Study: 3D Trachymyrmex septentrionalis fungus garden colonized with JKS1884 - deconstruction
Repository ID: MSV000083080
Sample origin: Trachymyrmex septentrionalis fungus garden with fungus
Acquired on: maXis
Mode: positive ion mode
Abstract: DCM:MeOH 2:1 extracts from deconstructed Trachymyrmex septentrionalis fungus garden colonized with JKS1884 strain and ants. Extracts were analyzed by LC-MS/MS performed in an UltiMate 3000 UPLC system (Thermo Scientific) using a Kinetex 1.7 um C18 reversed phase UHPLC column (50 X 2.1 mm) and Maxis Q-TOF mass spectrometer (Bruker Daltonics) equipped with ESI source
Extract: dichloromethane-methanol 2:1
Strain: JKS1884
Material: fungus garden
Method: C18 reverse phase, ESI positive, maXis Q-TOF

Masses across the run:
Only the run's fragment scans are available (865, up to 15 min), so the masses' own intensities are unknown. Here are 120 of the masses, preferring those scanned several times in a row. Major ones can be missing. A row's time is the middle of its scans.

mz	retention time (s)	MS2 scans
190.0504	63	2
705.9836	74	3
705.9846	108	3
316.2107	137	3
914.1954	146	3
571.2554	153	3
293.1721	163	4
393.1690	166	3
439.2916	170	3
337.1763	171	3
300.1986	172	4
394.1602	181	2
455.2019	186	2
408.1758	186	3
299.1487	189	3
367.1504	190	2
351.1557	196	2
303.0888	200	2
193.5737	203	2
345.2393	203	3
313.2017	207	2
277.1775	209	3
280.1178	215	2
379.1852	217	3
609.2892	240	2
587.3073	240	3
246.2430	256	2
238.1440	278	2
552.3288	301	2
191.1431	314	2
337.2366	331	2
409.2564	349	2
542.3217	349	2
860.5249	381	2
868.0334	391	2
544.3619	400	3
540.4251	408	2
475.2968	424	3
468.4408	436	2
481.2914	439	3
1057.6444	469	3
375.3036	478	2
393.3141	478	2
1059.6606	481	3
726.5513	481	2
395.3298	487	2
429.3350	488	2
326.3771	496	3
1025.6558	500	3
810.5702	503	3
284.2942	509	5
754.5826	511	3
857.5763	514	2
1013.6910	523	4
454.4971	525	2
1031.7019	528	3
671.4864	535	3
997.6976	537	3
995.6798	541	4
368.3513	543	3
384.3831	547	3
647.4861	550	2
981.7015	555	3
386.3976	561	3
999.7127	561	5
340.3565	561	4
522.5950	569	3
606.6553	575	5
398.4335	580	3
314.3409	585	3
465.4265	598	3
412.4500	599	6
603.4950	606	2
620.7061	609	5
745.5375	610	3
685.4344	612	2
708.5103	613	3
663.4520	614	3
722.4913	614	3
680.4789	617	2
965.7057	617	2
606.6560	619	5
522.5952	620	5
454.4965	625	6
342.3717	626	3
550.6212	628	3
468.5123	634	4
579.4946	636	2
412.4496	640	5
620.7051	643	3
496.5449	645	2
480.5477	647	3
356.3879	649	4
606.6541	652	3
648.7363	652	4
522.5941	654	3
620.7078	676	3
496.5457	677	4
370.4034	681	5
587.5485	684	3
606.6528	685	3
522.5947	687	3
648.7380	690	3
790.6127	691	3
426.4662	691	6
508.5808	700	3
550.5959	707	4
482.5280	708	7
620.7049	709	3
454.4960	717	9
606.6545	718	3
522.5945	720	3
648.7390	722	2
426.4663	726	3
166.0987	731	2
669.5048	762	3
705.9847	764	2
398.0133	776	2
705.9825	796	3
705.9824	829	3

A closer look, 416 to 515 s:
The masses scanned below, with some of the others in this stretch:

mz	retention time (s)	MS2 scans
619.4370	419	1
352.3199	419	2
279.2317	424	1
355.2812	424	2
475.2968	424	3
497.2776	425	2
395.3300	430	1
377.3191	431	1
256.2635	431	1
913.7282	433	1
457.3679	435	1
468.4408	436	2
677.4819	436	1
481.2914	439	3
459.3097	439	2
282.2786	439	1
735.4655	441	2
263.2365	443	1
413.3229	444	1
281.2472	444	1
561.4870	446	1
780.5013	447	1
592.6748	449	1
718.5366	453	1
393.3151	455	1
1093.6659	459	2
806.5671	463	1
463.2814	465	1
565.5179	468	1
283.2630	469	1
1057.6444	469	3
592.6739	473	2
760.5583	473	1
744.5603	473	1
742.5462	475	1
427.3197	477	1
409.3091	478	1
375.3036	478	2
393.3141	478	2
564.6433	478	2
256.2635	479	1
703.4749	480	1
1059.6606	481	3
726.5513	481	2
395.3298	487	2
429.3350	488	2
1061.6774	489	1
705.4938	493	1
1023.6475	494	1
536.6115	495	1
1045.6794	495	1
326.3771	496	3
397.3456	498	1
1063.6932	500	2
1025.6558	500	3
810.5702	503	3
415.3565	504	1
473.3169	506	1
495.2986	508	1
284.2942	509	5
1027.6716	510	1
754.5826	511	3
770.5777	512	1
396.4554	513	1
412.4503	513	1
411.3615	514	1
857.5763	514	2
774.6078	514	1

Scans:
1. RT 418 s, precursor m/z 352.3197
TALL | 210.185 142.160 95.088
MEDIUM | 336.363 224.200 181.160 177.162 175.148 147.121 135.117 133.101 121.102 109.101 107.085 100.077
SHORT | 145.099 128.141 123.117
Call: Tentative composition C22H42NO2+. A better scan would help confirm this. (p = 0.81).
Assigned peaks: 210.185 C13H24NO+ | 181.160 C12H21O+ | 175.148 C13H19+ | 142.160 C9H20N+ | 135.117 C10H15+ | 133.101 C10H13+ | 123.117 C9H15+ | 121.102 C9H13+ | 109.101 C8H13+ | 107.085 C8H11+

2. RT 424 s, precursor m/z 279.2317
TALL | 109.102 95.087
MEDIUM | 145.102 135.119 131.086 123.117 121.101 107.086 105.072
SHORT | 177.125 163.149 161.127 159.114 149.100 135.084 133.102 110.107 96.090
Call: A weak lead: FA 18:3, C18H30O2, [M+H]+. (p = 0.52).
Assigned peaks: 163.149 C12H19+ | 145.102 C11H13+ | 133.102 C10H13+ | 131.086 C10H11+ | 123.117 C9H15+ | 121.101 C9H13+ | 109.102 C8H13+ | 107.086 C8H11+ | 95.087 C7H11+

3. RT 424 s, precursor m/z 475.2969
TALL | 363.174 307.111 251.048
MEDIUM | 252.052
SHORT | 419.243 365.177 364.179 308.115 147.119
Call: Likely formula C28H43O4P ([M+H]+, ion C28H44O4P+). (p = 0.90). Class: Organic phosphoric acids and derivatives.
Assigned peaks: 363.174 C20H28O4P+ | 307.111 C16H20O4P+ | 251.048 C12H12O4P+

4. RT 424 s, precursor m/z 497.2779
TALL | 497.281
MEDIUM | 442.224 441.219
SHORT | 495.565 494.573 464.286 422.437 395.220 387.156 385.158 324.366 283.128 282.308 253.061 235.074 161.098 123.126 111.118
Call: Elutes with scan 3, and together they fit one molecule, C28H43O4P, as [M+H]+ there and [M+Na]+ here. The ion is then C28H43NaO4P+.
Assigned peaks: 497.281 precursor | 441.219 C24H35NaO4P+ (loss of C4H8) | 253.061 C10H15NaO4P+

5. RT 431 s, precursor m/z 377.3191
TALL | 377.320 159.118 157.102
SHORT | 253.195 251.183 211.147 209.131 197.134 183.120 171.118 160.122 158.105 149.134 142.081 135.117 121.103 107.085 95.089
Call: Tentative composition C28H41+. (p = 0.75).
Assigned peaks: 377.320 precursor | 253.195 C19H25+ | 197.134 C15H17+ | 171.118 C13H15+ | 159.118 C12H15+ | 157.102 C12H13+ | 149.134 C11H17+ | 135.117 C10H15+ | 107.085 C8H11+

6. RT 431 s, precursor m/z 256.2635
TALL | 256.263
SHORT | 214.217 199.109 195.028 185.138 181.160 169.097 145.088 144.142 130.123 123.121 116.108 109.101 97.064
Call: Tentative composition C16H34NO+.

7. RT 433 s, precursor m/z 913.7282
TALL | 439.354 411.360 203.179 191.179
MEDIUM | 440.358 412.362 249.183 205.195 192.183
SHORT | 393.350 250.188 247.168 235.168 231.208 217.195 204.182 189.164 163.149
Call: Tentative composition C60H97O6+. Another ion of the same compound would help confirm this.

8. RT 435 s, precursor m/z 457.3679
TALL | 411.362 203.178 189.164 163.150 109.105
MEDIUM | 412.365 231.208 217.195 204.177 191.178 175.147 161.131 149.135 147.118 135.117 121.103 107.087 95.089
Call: Ion formula C30H49O3+; adduct and structure open. A better scan would help confirm this.

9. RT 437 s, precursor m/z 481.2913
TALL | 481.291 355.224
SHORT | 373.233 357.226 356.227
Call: Likely formula C28H42O5 ([M+Na]+, ion C28H42NaO5+). (p = 0.79).
Assigned peaks: 481.291 precursor | 355.224 C21H32NaO3+

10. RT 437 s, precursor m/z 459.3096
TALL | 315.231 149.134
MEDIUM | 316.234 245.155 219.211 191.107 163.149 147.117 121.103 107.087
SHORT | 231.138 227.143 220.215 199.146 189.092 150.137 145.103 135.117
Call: Comes out with scan 9, and the two masses fit one molecule, C28H42O5, as [M+Na]+ there and [M+H]+ here. The ion is then C28H43O5+.
Assigned peaks: 245.155 C16H21O2+ | 231.138 C15H19O2+ | 227.143 C16H19O+ | 219.211 C16H27+ | 191.107 C12H15O2+ | 189.092 C12H13O2+ | 163.149 C12H19+ | 149.134 C11H17+ | 147.117 C11H15+ | 135.117 C10H15+ | 107.087 C8H11+
Structure candidates for C28H42O5 [M+H]+, most likely first: Chaxine B, CC(C)C(C)C=CC(C)C1CCC2C(=CC(=O)OC3(C)CCC(O)CC3=O)C(=O)CCC21C 0.19 | not listed 0.81

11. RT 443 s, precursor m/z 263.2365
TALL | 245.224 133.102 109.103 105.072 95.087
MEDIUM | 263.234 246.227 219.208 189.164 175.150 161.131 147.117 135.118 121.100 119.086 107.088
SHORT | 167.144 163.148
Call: Ion formula C18H31O+; adduct and structure open. A better scan would help confirm this.

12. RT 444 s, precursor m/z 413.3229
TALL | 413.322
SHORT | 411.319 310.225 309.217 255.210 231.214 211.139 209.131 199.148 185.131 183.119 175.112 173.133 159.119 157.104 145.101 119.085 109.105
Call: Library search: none. No confident formula. Fragments with one fitting formula: 173.133 C13H17+, 145.101 C11H13+, 119.085 C9H11+.

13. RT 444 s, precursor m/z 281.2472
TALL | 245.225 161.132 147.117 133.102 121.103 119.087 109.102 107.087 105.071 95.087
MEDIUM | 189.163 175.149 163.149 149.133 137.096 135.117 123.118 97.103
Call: Ion formula C18H33O2+; adduct and structure open. Another ion of the same compound would help confirm this. (p = 0.98).
Assigned peaks: 163.149 C12H19+ | 149.133 C11H17+ | 147.117 C11H15+ | 137.096 C9H13O+ | 135.117 C10H15+ | 133.102 C10H13+ | 123.118 C9H15+ | 121.103 C9H13+ | 109.102 C8H13+

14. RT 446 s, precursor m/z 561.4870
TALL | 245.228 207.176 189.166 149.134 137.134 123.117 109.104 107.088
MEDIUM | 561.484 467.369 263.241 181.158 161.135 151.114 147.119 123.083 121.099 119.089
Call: Ion formula C36H65O4+; adduct and structure open. Much of the strong signal is not assigned to this ion.

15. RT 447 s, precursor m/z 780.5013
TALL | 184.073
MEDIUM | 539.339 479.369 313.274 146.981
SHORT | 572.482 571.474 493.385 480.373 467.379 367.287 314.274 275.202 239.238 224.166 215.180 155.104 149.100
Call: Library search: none. No confident formula.

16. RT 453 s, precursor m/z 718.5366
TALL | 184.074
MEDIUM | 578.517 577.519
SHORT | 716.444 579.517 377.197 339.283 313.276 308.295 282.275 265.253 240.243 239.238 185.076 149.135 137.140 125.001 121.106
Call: Ion formula C39H77NO8P+; adduct and structure open. (p = 1.00).
Assigned peaks: 578.517 C36H68NO4+ | 577.519 C37H69O4+ | 308.295 C20H38NO+ | 184.074 C5H15NO4P+ | 125.001 C2H6O4P+

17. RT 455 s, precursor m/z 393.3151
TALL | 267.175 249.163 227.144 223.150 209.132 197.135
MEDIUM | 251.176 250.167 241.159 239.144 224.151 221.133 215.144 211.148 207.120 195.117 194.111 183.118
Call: Tentative composition C28H41O+. (p = 0.80).
Assigned peaks: 267.175 C19H23O+ | 249.163 C19H21+ | 241.159 C17H21O+ | 239.144 C17H19O+ | 227.144 C16H19O+ | 223.150 C17H19+ | 221.133 C17H17+ | 215.144 C15H19O+ | 211.148 C16H19+ | 195.117 C15H15+ | 183.118 C14H15+

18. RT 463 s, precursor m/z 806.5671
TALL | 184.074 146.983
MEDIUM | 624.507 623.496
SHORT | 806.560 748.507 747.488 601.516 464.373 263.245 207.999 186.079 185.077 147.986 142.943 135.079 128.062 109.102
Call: Probably PC 38:6, C46H80NO8P, as [M+H]+. (p = 0.75).
Assigned peaks: 464.373 C28H50NO4+ | 184.074 C5H15NO4P+ | 109.102 C8H13+

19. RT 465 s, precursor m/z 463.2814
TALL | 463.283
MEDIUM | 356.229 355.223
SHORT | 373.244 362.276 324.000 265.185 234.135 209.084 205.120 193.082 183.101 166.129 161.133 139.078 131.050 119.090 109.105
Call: Tentative composition C28H40NaO4+. A better scan would help confirm this.

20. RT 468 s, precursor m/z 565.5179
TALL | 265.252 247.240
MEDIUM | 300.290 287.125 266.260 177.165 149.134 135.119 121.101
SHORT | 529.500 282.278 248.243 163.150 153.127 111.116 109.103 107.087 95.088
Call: Ion formula C36H69O4+; adduct and structure open. A better scan would help confirm this.

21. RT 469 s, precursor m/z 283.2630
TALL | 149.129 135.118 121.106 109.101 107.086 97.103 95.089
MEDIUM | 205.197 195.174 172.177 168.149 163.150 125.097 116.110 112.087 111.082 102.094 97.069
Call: A weak lead: FA 18:1, C18H34O2, [M+H]+. Much of the strong signal is not assigned to this ion.

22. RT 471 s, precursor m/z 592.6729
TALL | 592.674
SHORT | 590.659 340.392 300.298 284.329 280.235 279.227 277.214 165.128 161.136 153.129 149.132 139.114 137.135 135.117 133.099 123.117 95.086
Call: Tentative composition C41H86N+. A better scan would help confirm this.

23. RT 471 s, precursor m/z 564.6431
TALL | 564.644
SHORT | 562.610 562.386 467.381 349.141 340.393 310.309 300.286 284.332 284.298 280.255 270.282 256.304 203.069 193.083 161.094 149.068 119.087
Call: Tentative composition C39H82N+.

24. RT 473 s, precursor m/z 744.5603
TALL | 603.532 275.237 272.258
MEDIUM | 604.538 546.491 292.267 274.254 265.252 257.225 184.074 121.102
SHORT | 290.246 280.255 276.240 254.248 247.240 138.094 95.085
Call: Tentative composition C41H78NO10+. (p = 0.51).
Assigned peaks: 546.491 C35H64NO3+ | 275.237 C19H31O+ | 274.254 C19H32N+ | 272.258 C16H34NO2+ | 265.252 C18H33O+ | 254.248 C16H32NO+ | 121.102 C9H13+ | 95.085 C7H11+

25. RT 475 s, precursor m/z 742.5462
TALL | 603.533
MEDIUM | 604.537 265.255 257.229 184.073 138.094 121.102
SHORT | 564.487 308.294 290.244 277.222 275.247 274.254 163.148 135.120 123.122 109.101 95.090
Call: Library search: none. No confident formula. Fragments with one fitting formula: 121.102 C9H13+, 109.101 C8H13+.

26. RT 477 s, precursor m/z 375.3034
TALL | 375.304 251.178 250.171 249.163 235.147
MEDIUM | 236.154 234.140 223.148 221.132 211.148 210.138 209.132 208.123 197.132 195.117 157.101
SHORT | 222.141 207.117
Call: Tentative composition C28H39+. A better scan would help confirm this. (p = 0.89).
Assigned peaks: 375.304 precursor | 249.163 C19H21+ | 234.140 C18H18+• | 223.148 C17H19+ | 222.141 C17H18+• | 221.132 C17H17+ | 211.148 C16H19+ | 209.132 C16H17+ | 207.117 C16H15+ | 197.132 C15H17+ | 195.117 C15H15+ | 157.101 C12H13+

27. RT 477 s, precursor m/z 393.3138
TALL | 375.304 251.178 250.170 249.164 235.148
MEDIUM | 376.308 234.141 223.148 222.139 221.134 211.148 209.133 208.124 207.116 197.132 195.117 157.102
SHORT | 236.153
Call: Tentative composition C28H41O+. (p = 0.86).
Assigned peaks: 375.304 C28H39+ (loss of H2O) | 249.164 C19H21+ | 235.148 C18H19+ | 234.141 C18H18+• | 223.148 C17H19+ | 221.134 C17H17+ | 211.148 C16H19+ | 209.133 C16H17+ | 197.132 C15H17+ | 195.117 C15H15+ | 157.102 C12H13+

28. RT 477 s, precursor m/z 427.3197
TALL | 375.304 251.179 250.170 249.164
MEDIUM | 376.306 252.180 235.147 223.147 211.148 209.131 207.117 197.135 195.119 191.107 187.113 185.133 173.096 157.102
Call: Ion formula C28H43O3+; adduct and structure open. A better scan would help confirm this.

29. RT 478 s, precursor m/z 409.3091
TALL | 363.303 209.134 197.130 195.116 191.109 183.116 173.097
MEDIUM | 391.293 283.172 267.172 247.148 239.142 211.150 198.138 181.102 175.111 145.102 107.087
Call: Tentative composition C28H41O2+. A better scan would help confirm this.

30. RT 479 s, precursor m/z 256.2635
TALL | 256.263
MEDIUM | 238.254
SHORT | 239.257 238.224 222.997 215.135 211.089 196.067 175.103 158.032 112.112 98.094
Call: Ion formula C16H34NO+; adduct and structure open.

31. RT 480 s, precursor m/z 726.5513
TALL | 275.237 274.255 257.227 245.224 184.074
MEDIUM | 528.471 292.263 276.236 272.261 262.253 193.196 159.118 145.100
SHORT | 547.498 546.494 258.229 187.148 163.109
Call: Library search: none. No confident formula. Mass differences fit C6H12O6 to 546.494. Fragments with one fitting formula: 159.118 C12H15+.

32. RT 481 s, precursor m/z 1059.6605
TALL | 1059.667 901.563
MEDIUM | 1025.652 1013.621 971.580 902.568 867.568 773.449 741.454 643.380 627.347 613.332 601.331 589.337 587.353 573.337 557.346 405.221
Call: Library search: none. No confident formula. Mass differences fit C2H6O to 1013.621.

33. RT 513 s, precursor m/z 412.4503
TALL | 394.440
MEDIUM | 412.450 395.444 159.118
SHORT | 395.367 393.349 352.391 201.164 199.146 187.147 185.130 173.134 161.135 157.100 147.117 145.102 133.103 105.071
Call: Ion formula C27H58NO+; adduct and structure open. (p = 0.92).
Assigned peaks: 412.450 precursor | 394.440 C27H56N+ (loss of H2O)

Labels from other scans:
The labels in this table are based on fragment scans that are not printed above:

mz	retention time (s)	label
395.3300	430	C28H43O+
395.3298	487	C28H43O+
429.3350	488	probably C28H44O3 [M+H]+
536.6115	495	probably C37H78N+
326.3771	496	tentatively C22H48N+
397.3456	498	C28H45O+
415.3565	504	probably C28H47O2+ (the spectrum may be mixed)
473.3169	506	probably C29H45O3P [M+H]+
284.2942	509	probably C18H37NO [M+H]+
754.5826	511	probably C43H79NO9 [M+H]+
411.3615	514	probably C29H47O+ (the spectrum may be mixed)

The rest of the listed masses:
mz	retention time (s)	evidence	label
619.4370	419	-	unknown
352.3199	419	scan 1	tentatively C22H42NO2+
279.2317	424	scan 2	tentatively FA 18:3, C18H30O2 [M+H]+
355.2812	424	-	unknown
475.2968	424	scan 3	probably C28H43O4P [M+H]+
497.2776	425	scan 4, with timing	probably [M+Na]+ of the molecule that gives 475.2968 (C28H43O4P)
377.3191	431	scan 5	tentatively C28H41+
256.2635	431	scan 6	tentatively C16H34NO+
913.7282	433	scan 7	tentatively C60H97O6+
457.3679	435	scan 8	probably C30H49O3+
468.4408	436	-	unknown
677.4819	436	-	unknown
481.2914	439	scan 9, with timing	probably [M+Na]+ of the molecule that gives 459.3097 (C28H42O5)
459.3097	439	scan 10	probably C28H42O5 [M+H]+
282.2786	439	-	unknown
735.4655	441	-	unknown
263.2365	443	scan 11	probably C18H31O+
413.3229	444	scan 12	unknown
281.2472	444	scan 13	probably C18H33O2+
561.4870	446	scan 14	probably C36H65O4+ (the spectrum may be mixed)
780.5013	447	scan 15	unknown
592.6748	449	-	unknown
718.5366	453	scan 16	C39H77NO8P+
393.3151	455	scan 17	tentatively C28H41O+
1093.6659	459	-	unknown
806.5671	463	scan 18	likely PC 38:6, C46H80NO8P [M+H]+
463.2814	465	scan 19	tentatively C28H40NaO4+
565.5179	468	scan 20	probably C36H69O4+
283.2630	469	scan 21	tentatively FA 18:1, C18H34O2 [M+H]+ (the spectrum may be mixed)
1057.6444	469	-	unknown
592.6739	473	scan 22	tentatively C41H86N+
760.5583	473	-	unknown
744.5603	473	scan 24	tentatively C41H78NO10+
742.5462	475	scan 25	unknown
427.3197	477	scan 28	probably C28H43O3+
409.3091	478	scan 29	tentatively C28H41O2+
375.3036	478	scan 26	tentatively C28H39+
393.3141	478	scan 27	tentatively C28H41O+
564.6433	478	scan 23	tentatively C39H82N+
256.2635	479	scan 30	probably C16H34NO+
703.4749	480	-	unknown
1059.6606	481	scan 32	unknown
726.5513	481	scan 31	unknown
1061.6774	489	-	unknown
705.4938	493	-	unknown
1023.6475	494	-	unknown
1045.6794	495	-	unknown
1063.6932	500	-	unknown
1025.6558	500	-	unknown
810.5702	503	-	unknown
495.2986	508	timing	probably [M+Na]+ of the molecule that gives 473.3169 (C29H45O3P)
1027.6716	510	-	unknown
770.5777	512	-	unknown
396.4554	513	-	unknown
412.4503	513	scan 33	C27H58NO+
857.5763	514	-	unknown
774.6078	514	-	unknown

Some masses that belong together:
- At 424 s, 2 masses probably come from one molecule, C28H43O4P: 475.2968 [M+H]+ and 497.2776 [M+Na]+.
- At 439 s, 2 masses probably come from one molecule, C28H42O5: 459.3097 [M+H]+ and 481.2914 [M+Na]+.
- At 506 s, 2 masses probably come from one molecule, C29H45O3P: 473.3169 [M+H]+ and 495.2986 [M+Na]+.